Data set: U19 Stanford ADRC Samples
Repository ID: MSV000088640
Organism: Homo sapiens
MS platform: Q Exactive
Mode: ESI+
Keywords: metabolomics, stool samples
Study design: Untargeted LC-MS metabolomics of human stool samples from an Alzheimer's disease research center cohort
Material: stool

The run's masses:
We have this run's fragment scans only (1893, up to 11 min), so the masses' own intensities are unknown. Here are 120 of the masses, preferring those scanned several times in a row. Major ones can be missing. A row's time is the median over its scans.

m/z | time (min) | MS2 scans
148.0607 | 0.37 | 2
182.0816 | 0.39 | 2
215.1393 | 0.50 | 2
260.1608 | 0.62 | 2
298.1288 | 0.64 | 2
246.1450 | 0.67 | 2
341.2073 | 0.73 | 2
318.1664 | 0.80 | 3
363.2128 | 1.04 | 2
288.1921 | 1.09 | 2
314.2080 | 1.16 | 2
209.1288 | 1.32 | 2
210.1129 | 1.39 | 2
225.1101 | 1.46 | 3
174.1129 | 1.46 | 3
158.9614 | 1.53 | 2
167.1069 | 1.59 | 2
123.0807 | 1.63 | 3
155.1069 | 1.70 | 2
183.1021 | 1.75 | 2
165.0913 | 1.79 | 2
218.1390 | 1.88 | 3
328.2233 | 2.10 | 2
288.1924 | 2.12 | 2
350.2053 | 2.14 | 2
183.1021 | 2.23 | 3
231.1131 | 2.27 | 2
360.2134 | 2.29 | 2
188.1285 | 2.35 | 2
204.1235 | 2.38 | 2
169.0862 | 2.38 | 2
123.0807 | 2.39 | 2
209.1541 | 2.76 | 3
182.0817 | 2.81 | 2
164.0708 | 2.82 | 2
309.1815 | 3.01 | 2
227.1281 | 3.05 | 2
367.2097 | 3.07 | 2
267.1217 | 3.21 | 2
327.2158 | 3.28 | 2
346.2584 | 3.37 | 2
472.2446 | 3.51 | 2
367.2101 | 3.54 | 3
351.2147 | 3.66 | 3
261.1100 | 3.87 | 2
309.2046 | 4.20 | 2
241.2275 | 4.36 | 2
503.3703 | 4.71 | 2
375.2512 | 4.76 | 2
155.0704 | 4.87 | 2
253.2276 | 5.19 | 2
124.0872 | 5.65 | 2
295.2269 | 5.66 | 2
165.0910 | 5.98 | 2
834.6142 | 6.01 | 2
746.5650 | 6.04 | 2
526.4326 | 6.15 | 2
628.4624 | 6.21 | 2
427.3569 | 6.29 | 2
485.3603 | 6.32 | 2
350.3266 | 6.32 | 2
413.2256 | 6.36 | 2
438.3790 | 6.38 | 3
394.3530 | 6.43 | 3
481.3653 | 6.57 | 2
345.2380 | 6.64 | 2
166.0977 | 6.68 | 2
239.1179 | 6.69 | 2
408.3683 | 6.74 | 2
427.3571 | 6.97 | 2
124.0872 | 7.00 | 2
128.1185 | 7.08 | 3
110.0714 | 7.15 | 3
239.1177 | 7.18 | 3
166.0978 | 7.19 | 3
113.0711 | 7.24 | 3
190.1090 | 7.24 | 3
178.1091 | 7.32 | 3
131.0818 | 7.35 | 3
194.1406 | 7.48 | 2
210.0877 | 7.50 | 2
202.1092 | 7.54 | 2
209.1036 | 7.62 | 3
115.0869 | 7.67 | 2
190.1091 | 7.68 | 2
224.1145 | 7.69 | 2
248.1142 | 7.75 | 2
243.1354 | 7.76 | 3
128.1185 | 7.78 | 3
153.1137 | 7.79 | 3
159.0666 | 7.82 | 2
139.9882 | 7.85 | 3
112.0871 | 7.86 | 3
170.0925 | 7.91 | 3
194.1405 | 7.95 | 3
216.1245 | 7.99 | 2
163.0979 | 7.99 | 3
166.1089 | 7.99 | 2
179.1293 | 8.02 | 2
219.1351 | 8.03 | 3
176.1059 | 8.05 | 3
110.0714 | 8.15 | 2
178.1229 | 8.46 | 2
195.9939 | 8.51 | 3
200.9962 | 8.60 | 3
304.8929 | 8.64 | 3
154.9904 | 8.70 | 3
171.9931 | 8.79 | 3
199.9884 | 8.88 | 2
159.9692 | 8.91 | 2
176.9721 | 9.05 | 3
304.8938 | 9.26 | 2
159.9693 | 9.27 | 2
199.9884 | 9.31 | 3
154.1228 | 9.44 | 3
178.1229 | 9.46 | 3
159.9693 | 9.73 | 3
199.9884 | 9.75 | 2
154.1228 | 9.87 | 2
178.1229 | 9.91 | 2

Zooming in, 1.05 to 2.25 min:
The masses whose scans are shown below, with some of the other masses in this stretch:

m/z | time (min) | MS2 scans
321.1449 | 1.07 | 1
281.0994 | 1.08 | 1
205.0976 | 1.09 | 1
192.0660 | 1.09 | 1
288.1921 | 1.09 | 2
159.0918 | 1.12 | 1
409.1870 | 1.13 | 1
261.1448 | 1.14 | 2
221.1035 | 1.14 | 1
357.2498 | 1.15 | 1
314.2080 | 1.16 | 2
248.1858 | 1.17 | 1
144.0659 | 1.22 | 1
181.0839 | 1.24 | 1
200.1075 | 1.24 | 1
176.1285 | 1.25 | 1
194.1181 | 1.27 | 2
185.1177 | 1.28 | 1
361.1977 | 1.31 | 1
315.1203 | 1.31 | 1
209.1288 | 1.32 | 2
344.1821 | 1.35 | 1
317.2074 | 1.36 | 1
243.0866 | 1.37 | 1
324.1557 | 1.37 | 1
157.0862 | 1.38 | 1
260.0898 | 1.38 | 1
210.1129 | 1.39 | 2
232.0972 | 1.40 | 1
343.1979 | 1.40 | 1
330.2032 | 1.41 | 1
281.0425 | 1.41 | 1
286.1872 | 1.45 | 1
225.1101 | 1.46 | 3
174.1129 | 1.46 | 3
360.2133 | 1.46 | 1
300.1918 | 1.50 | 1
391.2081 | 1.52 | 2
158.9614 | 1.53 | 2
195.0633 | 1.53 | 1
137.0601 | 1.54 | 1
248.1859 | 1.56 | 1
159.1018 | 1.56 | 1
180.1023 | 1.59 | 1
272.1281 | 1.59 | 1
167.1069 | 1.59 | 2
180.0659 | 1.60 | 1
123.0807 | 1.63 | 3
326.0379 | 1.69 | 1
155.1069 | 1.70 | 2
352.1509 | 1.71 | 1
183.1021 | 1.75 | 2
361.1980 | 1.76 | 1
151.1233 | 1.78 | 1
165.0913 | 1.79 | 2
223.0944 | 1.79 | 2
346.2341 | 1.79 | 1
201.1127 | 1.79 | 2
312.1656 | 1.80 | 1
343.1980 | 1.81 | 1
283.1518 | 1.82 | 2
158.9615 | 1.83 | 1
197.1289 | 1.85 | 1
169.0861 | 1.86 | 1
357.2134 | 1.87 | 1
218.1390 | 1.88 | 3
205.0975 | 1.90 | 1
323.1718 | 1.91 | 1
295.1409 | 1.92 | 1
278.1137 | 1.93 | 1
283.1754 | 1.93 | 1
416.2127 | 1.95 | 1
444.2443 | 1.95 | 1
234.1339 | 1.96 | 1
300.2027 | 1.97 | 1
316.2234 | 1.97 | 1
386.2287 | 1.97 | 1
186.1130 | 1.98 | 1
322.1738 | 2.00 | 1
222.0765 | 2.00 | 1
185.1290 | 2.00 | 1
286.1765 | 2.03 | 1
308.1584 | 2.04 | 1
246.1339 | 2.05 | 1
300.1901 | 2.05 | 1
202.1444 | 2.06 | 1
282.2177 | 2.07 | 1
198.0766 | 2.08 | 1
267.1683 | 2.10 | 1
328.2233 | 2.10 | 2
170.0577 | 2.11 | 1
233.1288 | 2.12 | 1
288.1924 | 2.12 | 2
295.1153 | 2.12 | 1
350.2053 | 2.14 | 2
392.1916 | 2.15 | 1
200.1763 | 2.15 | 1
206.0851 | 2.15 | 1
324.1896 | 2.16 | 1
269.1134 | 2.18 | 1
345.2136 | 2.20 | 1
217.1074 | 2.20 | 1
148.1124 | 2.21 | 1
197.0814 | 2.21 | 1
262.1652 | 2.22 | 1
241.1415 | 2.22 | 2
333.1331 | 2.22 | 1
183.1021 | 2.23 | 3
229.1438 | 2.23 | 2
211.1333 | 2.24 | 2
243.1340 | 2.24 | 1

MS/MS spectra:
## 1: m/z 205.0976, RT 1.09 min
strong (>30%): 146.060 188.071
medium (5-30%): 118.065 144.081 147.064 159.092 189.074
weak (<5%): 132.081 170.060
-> Level 2: Tryptophan | C11H12N2O2 | [M+H]+ | NC(Cc1c[nH]c2ccccc12)C(=O)O Could also be O=C(O)CNCc1c[nH]c2ccccc12. Class: Organoheterocyclic compounds > Indoles and derivatives.
Peaks:
- 188.071 = C11H10NO2+ (loss of NH3)
- 170.060 = C11H8NO+ (loss of H2O + NH3)
- 159.092 = C10H11N2+ (loss of CH2O2)
- 146.060 = C9H8NO+ (loss of C2H5NO)
- 144.081 = C10H10N+ (loss of CH3NO2)
- 132.081 = C9H10N+ (loss of C2H3NO2)
- 118.065 = C8H8N+ (loss of C3H5NO2)

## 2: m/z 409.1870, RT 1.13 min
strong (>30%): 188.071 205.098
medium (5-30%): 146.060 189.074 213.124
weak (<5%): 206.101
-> Elutes with scan 1, and the two masses fit one molecule, C11H12N2O2, as [M+H]+ there and [2M+H]+ here. So this ion is probably C22H25N4O4+.
Peaks:
- 213.124 = C10H17N2O3+
- 205.098 = C11H13N2O2+
- 188.071 = C11H10NO2+
- 146.060 = C9H8NO+

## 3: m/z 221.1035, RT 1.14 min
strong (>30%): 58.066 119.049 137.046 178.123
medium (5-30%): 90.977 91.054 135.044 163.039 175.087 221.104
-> Likely formula C10H12N4O2 ([M+H]+, ion C10H13N4O2+). (p = 0.95). Likely class: Imidazopyrimidines.
Peaks:
- 221.104 = precursor
- 137.046 = C5H5N4O+ (loss of C5H8O)
- 135.044 = C8H7O2+ (loss of C2H6N4)
- 119.049 = C8H7O+
- 91.054 = C7H7+
- 58.066 = C3H8N+
Candidates for C10H12N4O2 [M+H]+, with the chance of each:
- 2-(6-oxo-1H-purin-9-yl)pentanal, CCCC(C=O)n1cnc2c(=O)[nH]cnc21 0.07
- 9-[(E)-4-hydroxy-3-methylbut-2-enyl]-1H-purin-6-one, CC(=CCn1cnc2c(=O)[nH]cnc21)CO 0.07
- something else 0.86

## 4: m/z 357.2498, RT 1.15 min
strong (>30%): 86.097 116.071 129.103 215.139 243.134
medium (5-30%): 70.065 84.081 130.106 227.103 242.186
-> Likely formula C17H32N4O4 ([M+H]+, ion C17H33N4O4+). (p = 1.00). Likely class: Carboxylic acids and derivatives.
Peaks:
- 243.134 = C11H19N2O4+
- 242.186 = C12H24N3O2+
- 227.103 = C10H15N2O4+
- 215.139 = C10H19N2O3+
- 129.103 = C6H13N2O+
- 116.071 = C5H10NO2+
- 86.097 = C5H12N+
- 84.081 = C5H10N+
- 70.065 = C4H8N+

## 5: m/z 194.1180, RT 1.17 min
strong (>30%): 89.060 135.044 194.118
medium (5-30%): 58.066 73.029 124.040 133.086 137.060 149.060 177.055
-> Ion formula C11H16NO2+; adduct and structure open. (p = 0.97).
Peaks:
- 194.118 = precursor
- 149.060 = C9H9O2+ (loss of C2H7N)
- 137.060 = C8H9O2+ (loss of C3H7N)
- 135.044 = C8H7O2+ (loss of C3H9N)
- 124.040 = C6H6NO2+ (loss of C5H10)
- 73.029 = C3H5O2+
- 58.066 = C3H8N+

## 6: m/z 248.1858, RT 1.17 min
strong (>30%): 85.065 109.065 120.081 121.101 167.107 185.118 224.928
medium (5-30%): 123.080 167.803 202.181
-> Ion formula C12H26NO4+; adduct and structure open. (p = 0.93).
Peaks:
- 202.181 = C11H24NO2+ (loss of CH2O2)
- 185.118 = C10H17O3+
- 167.107 = C10H15O2+
- 123.080 = C8H11O+
- 121.101 = C9H13+
- 120.081 = C8H10N+
- 109.065 = C7H9O+
- 85.065 = C5H9O+
Candidates for C12H22O4 [M+NH4]+, with the chance of each:
- 10-ethoxy-10-oxodecanoic acid, CCOC(=O)CCCCCCCCC(=O)O 0.13
- something else 0.87

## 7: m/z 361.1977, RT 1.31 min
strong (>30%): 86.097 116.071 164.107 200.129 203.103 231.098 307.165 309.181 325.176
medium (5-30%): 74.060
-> Likely formula C16H28N2O7 ([M+H]+, ion C16H29N2O7+). (p = 0.80).
Peaks:
- 325.176 = C16H25N2O5+ (loss of 2 H2O)
- 307.165 = C16H23N2O4+ (loss of 3 H2O)
- 231.098 = C9H15N2O5+
- 203.103 = C8H15N2O4+
- 200.129 = C10H18NO3+
- 164.107 = C10H14NO+
- 116.071 = C5H10NO2+
- 86.097 = C5H12N+
- 74.060 = C3H8NO+

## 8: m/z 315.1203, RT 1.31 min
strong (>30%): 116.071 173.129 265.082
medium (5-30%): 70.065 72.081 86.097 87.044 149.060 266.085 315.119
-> Likely formula C13H18N2O7 ([M+H]+, ion C13H19N2O7+). A better scan would help confirm this. (p = 0.73).
Peaks:
- 315.119 = precursor
- 265.082 = C12H13N2O5+
- 149.060 = C9H9O2+
- 116.071 = C5H10NO2+
- 87.044 = C4H7O2+
- 86.097 = C5H12N+
- 72.081 = C4H10N+
- 70.065 = C4H8N+

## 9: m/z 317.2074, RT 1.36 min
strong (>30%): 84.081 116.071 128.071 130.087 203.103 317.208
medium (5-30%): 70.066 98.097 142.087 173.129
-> Likely formula C15H28N2O5 ([M+H]+, ion C15H29N2O5+). (p = 0.87).
Peaks:
- 317.208 = precursor
- 203.103 = C8H15N2O4+
- 173.129 = C8H17N2O2+
- 142.087 = C7H12NO2+
- 130.087 = C6H12NO2+
- 128.071 = C6H10NO2+
- 116.071 = C5H10NO2+
- 98.097 = C6H12N+
- 84.081 = C5H10N+
- 70.066 = C4H8N+

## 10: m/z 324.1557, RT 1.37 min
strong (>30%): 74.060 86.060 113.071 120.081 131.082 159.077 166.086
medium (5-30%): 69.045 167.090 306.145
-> [M+H]+ of C15H21N3O5; a weak lead is Gly-Thr-Phe, CC(O)C(NC(=O)CN)C(=O)NC(Cc1ccccc1)C(=O)O or something close to it. (p = 0.60).
Peaks:
- 306.145 = C15H20N3O4+ (loss of H2O)
- 166.086 = C9H12NO2+
- 159.077 = C6H11N2O3+
- 131.082 = C5H11N2O2+
- 120.081 = C8H10N+
- 113.071 = C5H9N2O+
- 86.060 = C4H8NO+
- 74.060 = C3H8NO+
- 69.045 = C3H5N2+

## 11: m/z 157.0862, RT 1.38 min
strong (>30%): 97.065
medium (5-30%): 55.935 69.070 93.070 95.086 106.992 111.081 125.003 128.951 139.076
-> Likely formula C8H12O3 ([M+H]+, ion C8H13O3+). (p = 0.75).
Peaks:
- 139.076 = C8H11O2+ (loss of H2O)
- 111.081 = C7H11O+ (loss of CH2O2)
- 97.065 = C6H9O+ (loss of C2H4O2)
- 95.086 = C7H11+ (loss of CH2O3)
- 93.070 = C7H9+ (loss of CH2O2 + H2O)
- 69.070 = C5H9+ (loss of C3H4O3)

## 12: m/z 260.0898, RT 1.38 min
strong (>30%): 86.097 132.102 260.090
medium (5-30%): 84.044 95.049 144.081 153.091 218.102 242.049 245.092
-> Best ion formula, uncertain: C12H15NNaO4+. (p = 0.68).
Peaks:
- 260.090 = precursor
- 153.091 = C9H13O2+
- 144.081 = C10H10N+
- 95.049 = C6H7O+
- 86.097 = C5H12N+
- 84.044 = C4H6NO+
Candidates for C12H15NO4 [M+Na]+, with the chance of each:
- Ethopabate, CCOc1cc(NC(C)=O)ccc1C(=O)OC 0.26
- 4-[(2-methoxy-1-oxoethyl)amino]benzoic acid ethyl ester, CCOC(=O)c1ccc(NC(=O)COC)cc1 0.05
- CC(=O)C1=C(C)NC(C)=C(C(C)=O)C1C(=O)O 0.05
- something else 0.64

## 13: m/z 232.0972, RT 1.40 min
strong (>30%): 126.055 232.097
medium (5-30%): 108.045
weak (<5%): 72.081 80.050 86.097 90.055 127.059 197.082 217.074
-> Likely formula C13H13NO3 ([M+H]+, ion C13H14NO3+). (p = 0.84).
Peaks:
- 232.097 = precursor
- 217.074 = C12H11NO3+•
- 126.055 = C6H8NO2+
- 108.045 = C6H6NO+
- 90.055 = C3H8NO2+
- 80.050 = C5H6N+

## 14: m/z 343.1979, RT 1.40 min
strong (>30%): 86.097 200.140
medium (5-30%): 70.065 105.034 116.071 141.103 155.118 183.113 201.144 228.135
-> Likely formula C15H26N4O5 ([M+H]+, ion C15H27N4O5+). (p = 0.99). Likely class: Carboxylic acids and derivatives.
Peaks:
- 228.135 = C10H18N3O3+
- 200.140 = C9H18N3O2+
- 183.113 = C9H15N2O2+
- 155.118 = C8H15N2O+
- 141.103 = C7H13N2O+
- 116.071 = C5H10NO2+
- 105.034 = C7H5O+
- 86.097 = C5H12N+
- 70.065 = C4H8N+
Candidates for C15H26N4O5 [M+H]+, with the chance of each:
- Asn-Ile-Pro, CCC(C)C(NC(=O)C(N)CC(N)=O)C(=O)N1CCCC1C(=O)O 0.27
- Asn-Leu-Pro, CC(C)CC(NC(=O)C(N)CC(N)=O)C(=O)N1CCCC1C(=O)O 0.09
- something else 0.64

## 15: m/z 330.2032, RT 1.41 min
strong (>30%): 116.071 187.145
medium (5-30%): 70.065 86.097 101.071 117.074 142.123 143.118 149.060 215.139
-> Likely formula C15H27N3O5 ([M+H]+, ion C15H28N3O5+). (p = 0.98). Likely class: Carboxylic acids and derivatives.
Peaks:
- 215.139 = C10H19N2O3+
- 187.145 = C9H19N2O2+
- 149.060 = C9H9O2+
- 143.118 = C7H15N2O+
- 142.123 = C8H16NO+
- 116.071 = C5H10NO2+
- 101.071 = C4H9N2O+
- 86.097 = C5H12N+
- 70.065 = C4H8N+
Candidates for C15H27N3O5 [M+H]+, with the chance of each:
- Thr-Ile-Pro, CCC(C)C(NC(=O)C(N)C(C)O)C(=O)N1CCCC1C(=O)O 0.17
- Thr-Leu-Pro, CC(C)CC(NC(=O)C(N)C(C)O)C(=O)N1CCCC1C(=O)O 0.09
- something else 0.74

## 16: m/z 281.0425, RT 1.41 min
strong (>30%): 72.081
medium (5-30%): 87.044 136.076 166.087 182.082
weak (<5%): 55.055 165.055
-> Ion formula C11H14KO6+; adduct and structure open. This ion alone may not settle the call. Much of the strong signal is not assigned to this ion.

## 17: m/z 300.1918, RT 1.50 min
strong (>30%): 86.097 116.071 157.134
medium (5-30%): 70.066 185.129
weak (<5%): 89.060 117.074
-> Likely formula C14H25N3O4 ([M+H]+, ion C14H26N3O4+). (p = 0.98). Likely class: Carboxylic acids and derivatives.
Peaks:
- 185.129 = C9H17N2O2+
- 157.134 = C8H17N2O+
- 116.071 = C5H10NO2+
- 86.097 = C5H12N+
- 70.066 = C4H8N+
Candidates for C14H25N3O4 [M+H]+, with the chance of each:
- Ala-Ile-Pro, CCC(C)C(NC(=O)C(C)N)C(=O)N1CCCC1C(=O)O 0.11
- Ala-Leu-Pro, CC(C)CC(NC(=O)C(C)N)C(=O)N1CCCC1C(=O)O 0.09
- something else 0.80

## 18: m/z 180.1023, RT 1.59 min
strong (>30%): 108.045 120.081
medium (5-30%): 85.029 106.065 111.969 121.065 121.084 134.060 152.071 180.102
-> C10H13NO2, seen as [M+H]+; assigned to Methyl l-phenylalaninate, COC(=O)C(N)Cc1ccccc1. (p = 0.91). Likely class: Carboxylic acids and derivatives.
Peaks:
- 180.102 = precursor
- 152.071 = C8H10NO2+ (loss of C2H4)
- 134.060 = C8H8NO+ (loss of C2H6O)
- 121.065 = C8H9O+ (loss of C2H5NO)
- 120.081 = C8H10N+ phenylalanine immonium
- 108.045 = C6H6NO+ (loss of C4H8O)
- 106.065 = C7H8N+ (loss of C3H6O2)
- 85.029 = C4H5O2+ (loss of C6H9N)
Candidates for C10H13NO2 [M+H]+, with the chance of each:
- Methyl l-phenylalaninate, COC(=O)C(N)Cc1ccccc1 0.91
- something else 0.09

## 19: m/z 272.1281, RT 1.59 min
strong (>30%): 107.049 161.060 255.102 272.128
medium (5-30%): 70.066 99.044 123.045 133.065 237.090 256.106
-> Tentative: Higenamine (C16H17NO3, [M+H]+), Oc1ccc(CC2NCCc3cc(O)c(O)cc32)cc1, or a close isomer. (Organoheterocyclic compounds / Isoquinolines and derivatives).
Peaks:
- 272.128 = precursor
- 255.102 = C16H15O3+ (loss of NH3)
- 237.090 = C16H13O2+ (loss of H2O + NH3)
- 161.060 = C10H9O2+
- 123.045 = C7H7O2+
- 107.049 = C7H7O+

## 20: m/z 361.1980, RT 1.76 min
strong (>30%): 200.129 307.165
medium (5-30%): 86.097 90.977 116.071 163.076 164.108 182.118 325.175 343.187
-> Likely formula C16H28N2O7 ([M+H]+, ion C16H29N2O7+). (p = 0.92). Likely class: Carboxylic acids and derivatives.
Peaks:
- 343.187 = C16H27N2O6+ (loss of H2O)
- 325.175 = C16H25N2O5+ (loss of 2 H2O)
- 307.165 = C16H23N2O4+ (loss of 3 H2O)
- 200.129 = C10H18NO3+
- 182.118 = C10H16NO2+
- 164.108 = C10H14NO+
- 163.076 = C10H11O2+
- 116.071 = C5H10NO2+
- 86.097 = C5H12N+

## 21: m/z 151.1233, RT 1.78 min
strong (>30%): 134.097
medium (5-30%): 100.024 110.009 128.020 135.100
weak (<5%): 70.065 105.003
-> Best ion formula, uncertain: C9H15N2+. The call may need more than this one scan. (p = 0.82).
Peaks:
- 134.097 = C9H12N+ (loss of NH3)
- 70.065 = C4H8N+ (loss of C5H7N)

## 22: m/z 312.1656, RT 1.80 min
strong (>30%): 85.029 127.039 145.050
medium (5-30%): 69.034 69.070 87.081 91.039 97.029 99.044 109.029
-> Likely formula C12H22O8 ([M+NH4]+, ion C12H26NO8+). (p = 0.97).
Peaks:
- 145.050 = C6H9O4+
- 127.039 = C6H7O3+
- 109.029 = C6H5O2+
- 99.044 = C5H7O2+
- 97.029 = C5H5O2+
- 91.039 = C3H7O3+
- 87.081 = C5H11O+
- 85.029 = C4H5O2+
- 69.070 = C5H9+
- 69.034 = C4H5O+

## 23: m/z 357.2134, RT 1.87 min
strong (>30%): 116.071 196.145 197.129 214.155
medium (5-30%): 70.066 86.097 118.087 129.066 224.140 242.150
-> Likely formula C16H28N4O5 ([M+H]+, ion C16H29N4O5+). (p = 0.97). Likely class: Carboxylic acids and derivatives.
Peaks:
- 242.150 = C11H20N3O3+
- 224.140 = C11H18N3O2+
- 214.155 = C10H20N3O2+
- 197.129 = C10H17N2O2+
- 196.145 = C10H18N3O+
- 129.066 = C5H9N2O2+
- 118.087 = C5H12NO2+
- 116.071 = C5H10NO2+
- 86.097 = C5H12N+
- 70.066 = C4H8N+
Candidates for C16H28N4O5 [M+H]+, with the chance of each:
- Gln-Leu-Pro, CC(C)CC(NC(=O)C(N)CCC(N)=O)C(=O)N1CCCC1C(=O)O 0.46
- Gln-Ile-Pro, CCC(C)C(NC(=O)C(N)CCC(N)=O)C(=O)N1CCCC1C(=O)O 0.12
- something else 0.42

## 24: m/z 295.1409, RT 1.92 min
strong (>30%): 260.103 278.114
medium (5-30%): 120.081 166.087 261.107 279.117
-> Likely formula C13H15N3O4 ([M+NH4]+, ion C13H19N4O4+). (p = 0.81).
Peaks:
- 278.114 = C13H16N3O4+ (loss of NH3)
- 260.103 = C13H14N3O3+ (loss of H2O + NH3)
- 166.087 = C9H12NO2+
- 120.081 = C8H10N+

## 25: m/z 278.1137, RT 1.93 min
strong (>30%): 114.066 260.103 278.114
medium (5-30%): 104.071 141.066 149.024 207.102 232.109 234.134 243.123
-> Appears at about the same time as scan 24, and the two masses fit one molecule, C13H15N3O4, as [M+NH4]+ there and [M+H]+ here. That would make the ion C13H16N3O4+.
Peaks:
- 278.114 = precursor
- 260.103 = C13H14N3O3+ (loss of H2O)
- 232.109 = C12H14N3O2+ (loss of CH2O2)
- 207.102 = C12H15O3+ (loss of CHN3O)
- 149.024 = C8H5O3+
- 141.066 = C6H9N2O2+
- 114.066 = C4H8N3O+
- 104.071 = C4H10NO2+

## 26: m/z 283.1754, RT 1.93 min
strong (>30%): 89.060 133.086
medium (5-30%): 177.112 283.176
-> Neutral formula C12H26O7 ([M+H]+); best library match Hexaethylene glycol, SMILES OCCOCCOCCOCCOCCOCCO. Class: Organic oxygen compounds > Organooxygen compounds.
Peaks:
- 283.176 = precursor
- 177.112 = C8H17O4+
- 133.086 = C6H13O3+
- 89.060 = C4H9O2+

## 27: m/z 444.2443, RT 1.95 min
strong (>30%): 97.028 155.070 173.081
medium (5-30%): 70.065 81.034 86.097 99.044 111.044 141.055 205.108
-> Likely formula C18H34O11 ([M+NH4]+, ion C18H38NO11+). (p = 0.94). Likely class: Organooxygen compounds.
Peaks:
- 205.108 = C9H17O5+
- 173.081 = C8H13O4+
- 155.070 = C8H11O3+
- 141.055 = C7H9O3+
- 111.044 = C6H7O2+
- 99.044 = C5H7O2+
- 97.028 = C5H5O2+
- 81.034 = C5H5O+
Candidates for C18H34O11 [M+NH4]+, with the chance of each:
- COCC1OC(OC2C(COC)OC(O)C(OC)C2OC)C(OC)C(OC)C1O 0.27
- COCC1OC(OC2C(CO)OC(O)C(OC)C2OC)C(OC)C(OC)C1OC 0.06
- something else 0.67

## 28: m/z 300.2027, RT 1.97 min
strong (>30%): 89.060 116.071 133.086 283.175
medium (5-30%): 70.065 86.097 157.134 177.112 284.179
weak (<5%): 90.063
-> Appears at about the same time as scan 26, and the two masses fit one molecule, C12H26O7, as [M+H]+ there and [M+NH4]+ here. That would make the ion C12H30NO7+.
Peaks:
- 283.175 = C12H27O7+ (loss of NH3)
- 133.086 = C6H13O3+
- 89.060 = C4H9O2+

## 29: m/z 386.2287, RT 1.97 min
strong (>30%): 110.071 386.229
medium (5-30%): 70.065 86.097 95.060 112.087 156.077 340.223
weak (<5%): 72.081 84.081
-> Best ion formula, uncertain: C18H32N3O6+. (p = 0.89). Likely class: Carboxylic acids and derivatives.
Peaks:
- 386.229 = precursor
- 340.223 = C17H30N3O4+ (loss of CH2O2)
- 156.077 = C6H10N3O2+
- 112.087 = C5H10N3+
- 110.071 = C5H8N3+
- 95.060 = C5H7N2+
- 86.097 = C5H12N+
- 84.081 = C5H10N+
- 72.081 = C4H10N+
- 70.065 = C4H8N+

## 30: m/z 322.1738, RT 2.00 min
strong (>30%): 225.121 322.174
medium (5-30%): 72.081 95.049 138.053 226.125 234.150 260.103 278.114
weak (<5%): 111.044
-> Likely formula C14H25N3O4 ([M+Na]+, ion C14H25N3NaO4+). (p = 0.95).
Peaks:
- 322.174 = precursor
- 234.150 = C14H20NO2+
- 225.121 = C9H18N2NaO3+ (loss of C5H7NO)
- 138.053 = C5H9NNaO2+
- 111.044 = C6H7O2+
- 95.049 = C6H7O+
- 72.081 = C4H10N+

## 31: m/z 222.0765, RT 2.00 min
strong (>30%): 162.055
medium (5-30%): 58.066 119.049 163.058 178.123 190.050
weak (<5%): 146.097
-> Ion formula C11H12NO4+; adduct and structure open. (p = 0.97).
Peaks:
- 190.050 = C10H8NO3+ (loss of CH4O)
- 162.055 = C9H8NO2+ (loss of C2H4O2)
- 119.049 = C8H7O+
- 58.066 = C3H8N+

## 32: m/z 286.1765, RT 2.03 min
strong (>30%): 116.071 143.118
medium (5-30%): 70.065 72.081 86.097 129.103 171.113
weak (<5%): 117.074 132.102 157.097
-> [M+H]+ of C13H23N3O4; a weak lead is Gly-Ile-Pro, CCC(C)C(NC(=O)CN)C(=O)N1CCCC1C(=O)O or something close to it. (p = 0.51). Likely class: Carboxylic acids and derivatives.
Peaks:
- 171.113 = C8H15N2O2+
- 157.097 = C7H13N2O2+
- 143.118 = C7H15N2O+
- 132.102 = C6H14NO2+
- 129.103 = C6H13N2O+
- 116.071 = C5H10NO2+
- 86.097 = C5H12N+
- 72.081 = C4H10N+
- 70.065 = C4H8N+

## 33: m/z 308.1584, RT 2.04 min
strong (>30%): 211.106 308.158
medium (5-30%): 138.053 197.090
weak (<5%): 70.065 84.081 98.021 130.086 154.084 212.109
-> Comes out with scan 32, and together they fit one molecule, C13H23N3O4, as [M+H]+ there and [M+Na]+ here. That would make the ion C13H23N3NaO4+.
Peaks:
- 308.158 = precursor
- 211.106 = C8H16N2NaO3+ (loss of C5H7NO)
- 197.090 = C7H14N2NaO3+
- 154.084 = C6H13NNaO2+
- 138.053 = C5H9NNaO2+
- 130.086 = C6H12NO2+
- 98.021 = C2H5NNaO2+
- 84.081 = C5H10N+
- 70.065 = C4H8N+

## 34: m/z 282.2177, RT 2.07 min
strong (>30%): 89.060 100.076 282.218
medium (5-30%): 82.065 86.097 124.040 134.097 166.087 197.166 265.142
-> Ion formula C15H28N3O2+; adduct and structure open. A better scan would help confirm this. (p = 0.91).
Peaks:
- 282.218 = precursor
- 197.166 = C11H21N2O+ (loss of C4H7NO)
- 166.087 = C9H12NO2+
- 134.097 = C9H12N+
- 124.040 = C6H6NO2+
- 100.076 = C5H10NO+
- 86.097 = C5H12N+
- 82.065 = C5H8N+

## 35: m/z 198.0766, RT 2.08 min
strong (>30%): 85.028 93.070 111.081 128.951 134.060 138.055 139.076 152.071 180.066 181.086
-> Ion C9H12NO4+; neutral C9H11NO4, RDBE 5; structure open.
Peaks:
- 180.066 = C9H10NO3+ (loss of H2O)
- 152.071 = C8H10NO2+ (loss of CH2O2)
- 139.076 = C8H11O2+ (loss of CHNO2)
- 138.055 = C7H8NO2+ (loss of C2H4O2)
- 134.060 = C8H8NO+ (loss of CH2O2 + H2O)
- 111.081 = C7H11O+ (loss of C2HNO3)
- 93.070 = C7H9+
- 85.028 = C4H5O2+

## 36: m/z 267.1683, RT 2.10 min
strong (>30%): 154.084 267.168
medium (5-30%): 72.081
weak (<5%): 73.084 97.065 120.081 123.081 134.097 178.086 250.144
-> Likely formula C12H24N2O3 ([M+Na]+, ion C12H24N2NaO3+). (p = 0.94). Likely class: Carboxylic acids and derivatives.
Peaks:
- 267.168 = precursor
- 154.084 = C6H13NNaO2+
- 134.097 = C9H12N+
- 123.081 = C8H11O+
- 120.081 = C8H10N+
- 97.065 = C6H9O+
- 72.081 = C4H10N+
Candidates for C12H24N2O3 [M+Na]+, with the chance of each:
- Leucylleucine, CC(C)CC(N)C(=O)NC(CC(C)C)C(=O)O 0.23
- H-Ile-Leu-OH, CCC(C)C(N)C(=O)NC(CC(C)C)C(=O)O 0.07
- Isoleucylisoleucine, CCC(C)C(N)C(=O)NC(C(=O)O)C(C)CC 0.06
- H-Leu-Ile-OH, CCC(C)C(NC(=O)C(N)CC(C)C)C(=O)O 0.04
- something else 0.60

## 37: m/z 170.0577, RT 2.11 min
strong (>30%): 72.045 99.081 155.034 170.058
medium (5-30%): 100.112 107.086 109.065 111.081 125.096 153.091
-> Likely formula C6H13NO2 ([M+K]+, ion C6H13KNO2+). This ion alone may not settle the call. (p = 0.75).
Peaks:
- 170.058 = precursor
- 99.081 = C6H11O+ (loss of H2KNO)
- 72.045 = C3H6NO+ (loss of C3H7KO)

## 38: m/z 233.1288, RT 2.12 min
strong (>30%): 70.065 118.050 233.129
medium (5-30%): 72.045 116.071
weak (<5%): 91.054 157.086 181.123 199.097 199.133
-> Best ion formula, uncertain: C13H17N2O2+. (p = 0.82).
Peaks:
- 233.129 = precursor
- 116.071 = C5H10NO2+
- 91.054 = C7H7+
- 72.045 = C3H6NO+
- 70.065 = C4H8N+

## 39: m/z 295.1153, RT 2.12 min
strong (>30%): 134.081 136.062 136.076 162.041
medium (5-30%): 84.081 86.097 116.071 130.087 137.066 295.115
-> Likely formula C11H14N6O4 ([M+H]+, ion C11H15N6O4+). (p = 0.79).
Peaks:
- 295.115 = precursor
- 162.041 = C6H4N5O+
- 136.076 = C8H10NO+
- 136.062 = C5H6N5+
- 134.081 = C5H12NO3+
- 130.087 = C6H12NO2+
- 116.071 = C5H10NO2+
- 86.097 = C5H12N+
- 84.081 = C5H10N+

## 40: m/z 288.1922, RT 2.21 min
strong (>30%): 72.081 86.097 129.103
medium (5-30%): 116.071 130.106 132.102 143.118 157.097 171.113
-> Likely formula C13H25N3O4 ([M+H]+, ion C13H26N3O4+). (p = 0.98). Likely class: Carboxylic acids and derivatives.
Peaks:
- 171.113 = C8H15N2O2+
- 157.097 = C7H13N2O2+
- 143.118 = C7H15N2O+
- 132.102 = C6H14NO2+
- 129.103 = C6H13N2O+
- 116.071 = C5H10NO2+
- 86.097 = C5H12N+
- 72.081 = C4H10N+
Candidates for C13H25N3O4 [M+H]+, with the chance of each:
- Gly-Val-Leu, CC(C)CC(NC(=O)C(NC(=O)CN)C(C)C)C(=O)O 0.32
- Gly-Val-Ile, CCC(C)C(NC(=O)C(NC(=O)CN)C(C)C)C(=O)O 0.07
- something else 0.61

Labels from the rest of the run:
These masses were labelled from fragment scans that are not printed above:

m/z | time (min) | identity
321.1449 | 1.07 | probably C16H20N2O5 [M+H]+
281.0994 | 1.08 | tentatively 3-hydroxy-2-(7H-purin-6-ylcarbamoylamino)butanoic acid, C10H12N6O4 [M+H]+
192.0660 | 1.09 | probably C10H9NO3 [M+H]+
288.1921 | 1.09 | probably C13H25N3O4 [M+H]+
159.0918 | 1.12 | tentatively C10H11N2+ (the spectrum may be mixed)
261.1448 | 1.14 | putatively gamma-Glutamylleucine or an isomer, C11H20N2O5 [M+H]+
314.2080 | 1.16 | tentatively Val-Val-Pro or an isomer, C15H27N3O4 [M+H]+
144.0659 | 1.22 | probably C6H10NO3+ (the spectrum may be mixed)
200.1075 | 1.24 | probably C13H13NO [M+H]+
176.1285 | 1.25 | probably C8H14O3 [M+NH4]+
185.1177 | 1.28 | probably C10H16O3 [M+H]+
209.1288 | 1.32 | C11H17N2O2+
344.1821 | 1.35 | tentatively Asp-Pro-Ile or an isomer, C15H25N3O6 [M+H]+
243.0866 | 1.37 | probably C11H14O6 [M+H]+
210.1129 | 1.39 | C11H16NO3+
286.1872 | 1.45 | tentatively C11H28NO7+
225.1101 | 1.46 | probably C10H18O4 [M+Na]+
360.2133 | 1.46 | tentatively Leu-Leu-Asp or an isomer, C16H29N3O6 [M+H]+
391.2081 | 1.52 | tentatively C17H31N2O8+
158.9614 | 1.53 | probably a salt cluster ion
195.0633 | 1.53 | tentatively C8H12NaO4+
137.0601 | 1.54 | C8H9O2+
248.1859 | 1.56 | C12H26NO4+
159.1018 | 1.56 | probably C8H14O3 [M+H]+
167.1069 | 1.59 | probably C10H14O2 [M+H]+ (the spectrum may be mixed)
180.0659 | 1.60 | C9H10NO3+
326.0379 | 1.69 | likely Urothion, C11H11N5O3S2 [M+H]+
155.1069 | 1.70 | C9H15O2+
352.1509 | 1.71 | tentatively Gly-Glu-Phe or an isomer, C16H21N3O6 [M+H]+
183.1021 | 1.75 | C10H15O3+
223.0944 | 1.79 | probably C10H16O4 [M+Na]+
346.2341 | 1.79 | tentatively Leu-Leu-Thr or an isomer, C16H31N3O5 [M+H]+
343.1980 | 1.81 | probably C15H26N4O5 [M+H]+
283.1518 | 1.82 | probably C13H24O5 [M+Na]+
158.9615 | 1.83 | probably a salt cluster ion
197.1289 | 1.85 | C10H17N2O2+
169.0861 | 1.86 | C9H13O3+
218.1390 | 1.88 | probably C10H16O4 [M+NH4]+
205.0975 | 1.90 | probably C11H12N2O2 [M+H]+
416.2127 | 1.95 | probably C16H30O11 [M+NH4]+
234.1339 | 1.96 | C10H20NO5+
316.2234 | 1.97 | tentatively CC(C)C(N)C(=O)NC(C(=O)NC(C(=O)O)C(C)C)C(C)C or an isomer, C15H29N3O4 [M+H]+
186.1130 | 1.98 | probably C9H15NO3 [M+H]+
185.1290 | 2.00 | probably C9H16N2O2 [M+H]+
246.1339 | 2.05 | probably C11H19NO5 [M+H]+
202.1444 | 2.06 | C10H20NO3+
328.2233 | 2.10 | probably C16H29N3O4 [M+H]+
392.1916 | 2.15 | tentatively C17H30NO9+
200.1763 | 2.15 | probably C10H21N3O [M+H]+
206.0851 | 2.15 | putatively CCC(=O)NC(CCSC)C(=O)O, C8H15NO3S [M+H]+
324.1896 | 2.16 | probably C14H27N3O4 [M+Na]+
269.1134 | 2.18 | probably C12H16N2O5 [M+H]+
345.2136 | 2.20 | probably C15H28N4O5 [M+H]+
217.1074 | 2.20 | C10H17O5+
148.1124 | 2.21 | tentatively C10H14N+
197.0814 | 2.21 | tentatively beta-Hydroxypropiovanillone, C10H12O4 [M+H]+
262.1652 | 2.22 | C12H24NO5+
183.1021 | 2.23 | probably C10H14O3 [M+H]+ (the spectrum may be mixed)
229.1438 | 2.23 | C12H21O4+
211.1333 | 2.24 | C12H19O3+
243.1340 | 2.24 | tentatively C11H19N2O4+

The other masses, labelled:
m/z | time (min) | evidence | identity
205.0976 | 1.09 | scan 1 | putatively Tryptophan or an isomer, C11H12N2O2 [M+H]+
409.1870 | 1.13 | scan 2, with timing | probably [2M+H]+ of the molecule that gives 205.0976 (putatively Tryptophan or an isomer)
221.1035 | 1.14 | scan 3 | probably C10H12N4O2 [M+H]+
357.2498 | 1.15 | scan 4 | probably C17H32N4O4 [M+H]+
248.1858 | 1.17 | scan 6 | C12H26NO4+
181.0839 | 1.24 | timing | probably [M+Na]+ of the molecule that gives 176.1285 (C8H14O3)
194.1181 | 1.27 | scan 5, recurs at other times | C11H16NO2+ (perhaps background, or a peak's tail)
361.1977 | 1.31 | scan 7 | probably C16H28N2O7 [M+H]+
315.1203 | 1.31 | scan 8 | probably C13H18N2O7 [M+H]+
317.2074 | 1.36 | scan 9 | probably C15H28N2O5 [M+H]+
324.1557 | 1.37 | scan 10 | tentatively Gly-Thr-Phe or an isomer, C15H21N3O5 [M+H]+
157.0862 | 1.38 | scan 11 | probably C8H12O3 [M+H]+
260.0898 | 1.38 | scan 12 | tentatively C12H15NNaO4+
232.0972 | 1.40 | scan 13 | probably C13H13NO3 [M+H]+
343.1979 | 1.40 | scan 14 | probably C15H26N4O5 [M+H]+
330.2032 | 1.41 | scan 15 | probably C15H27N3O5 [M+H]+
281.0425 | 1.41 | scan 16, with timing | probably [M+K]+ of the molecule that gives 243.0866 (C11H14O6)
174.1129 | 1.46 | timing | probably [M+NH4]+ of the molecule that gives 157.0862 (C8H12O3)
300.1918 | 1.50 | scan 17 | probably C14H25N3O4 [M+H]+
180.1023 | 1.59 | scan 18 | Methyl l-phenylalaninate, C10H13NO2 [M+H]+
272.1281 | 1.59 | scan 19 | tentatively Higenamine or an isomer, C16H17NO3 [M+H]+
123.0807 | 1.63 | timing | probably [M+H-2H2O]+ of the molecule that gives 159.1018 (C8H14O3)
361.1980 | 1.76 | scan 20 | probably C16H28N2O7 [M+H]+
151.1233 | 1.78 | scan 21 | tentatively C9H15N2+
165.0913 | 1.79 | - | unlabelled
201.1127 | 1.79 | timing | probably [M+H]+ of the molecule that gives 218.1390 (C10H16O4)
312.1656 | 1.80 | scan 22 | probably C12H22O8 [M+NH4]+
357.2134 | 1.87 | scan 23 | probably C16H28N4O5 [M+H]+
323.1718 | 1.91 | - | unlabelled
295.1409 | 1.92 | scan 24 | probably C13H15N3O4 [M+NH4]+
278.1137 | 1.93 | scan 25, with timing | probably [M+H]+ of the molecule that gives 295.1409 (C13H15N3O4)
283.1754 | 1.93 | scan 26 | putatively Hexaethylene glycol, C12H26O7 [M+H]+, usually a lab contaminant
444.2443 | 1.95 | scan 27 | probably C18H34O11 [M+NH4]+
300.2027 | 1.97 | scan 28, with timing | probably [M+NH4]+ of the molecule that gives 283.1754 (putatively Hexaethylene glycol), usually a lab contaminant
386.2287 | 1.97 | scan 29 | tentatively C18H32N3O6+
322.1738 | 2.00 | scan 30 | probably C14H25N3O4 [M+Na]+
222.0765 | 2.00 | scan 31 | C11H12NO4+
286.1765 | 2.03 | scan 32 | tentatively Gly-Ile-Pro or an isomer, C13H23N3O4 [M+H]+
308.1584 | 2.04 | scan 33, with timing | probably [M+Na]+ of the molecule that gives 286.1765 (tentatively Gly-Ile-Pro or an isomer)
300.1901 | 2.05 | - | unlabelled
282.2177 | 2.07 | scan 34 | probably C15H28N3O2+
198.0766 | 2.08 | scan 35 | C9H12NO4+
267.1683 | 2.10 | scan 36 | probably C12H24N2O3 [M+Na]+
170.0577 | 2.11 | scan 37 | probably C6H13NO2 [M+K]+
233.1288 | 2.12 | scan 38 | tentatively C13H17N2O2+
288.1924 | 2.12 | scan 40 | probably C13H25N3O4 [M+H]+
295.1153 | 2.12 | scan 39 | probably C11H14N6O4 [M+H]+
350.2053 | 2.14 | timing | probably [M+Na]+ of the molecule that gives 328.2233 (C16H29N3O4)
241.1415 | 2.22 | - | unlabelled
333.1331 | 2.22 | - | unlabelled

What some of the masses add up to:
- At 1.09 min, 2 masses probably come from one molecule, putatively Tryptophan or an isomer (C11H12N2O2): 205.0976 [M+H]+ and 409.1870 [2M+H]+.
- At 1.25 min, 2 masses probably come from one molecule, C8H14O3: 176.1285 [M+NH4]+ and 181.0839 [M+Na]+.
- At 1.37 min, 2 masses probably come from one molecule, C11H14O6: 243.0866 [M+H]+ and 281.0425 [M+K]+.
- At 1.38 min, 2 masses probably come from one molecule, C8H12O3: 157.0862 [M+H]+ and 174.1129 [M+NH4]+.
- At 1.56 min, 2 masses probably come from one molecule, C8H14O3: 159.1018 [M+H]+ and 123.0807 [M+H-2H2O]+.
- At 1.88 min, 2 masses probably come from one molecule, C10H16O4: 218.1390 [M+NH4]+ and 201.1127 [M+H]+.
- At 1.92 min, 2 masses probably come from one molecule, C13H15N3O4: 295.1409 [M+NH4]+ and 278.1137 [M+H]+.
- At 1.93 min, 2 masses probably come from one molecule, putatively Hexaethylene glycol (C12H26O7), usually a lab contaminant: 283.1754 [M+H]+ and 300.2027 [M+NH4]+.
- At 2.03 min, 2 masses probably come from one molecule, tentatively Gly-Ile-Pro or an isomer (C13H23N3O4): 286.1765 [M+H]+ and 308.1584 [M+Na]+.
- At 2.10 min, 2 masses probably come from one molecule, C16H29N3O4: 328.2233 [M+H]+ and 350.2053 [M+Na]+.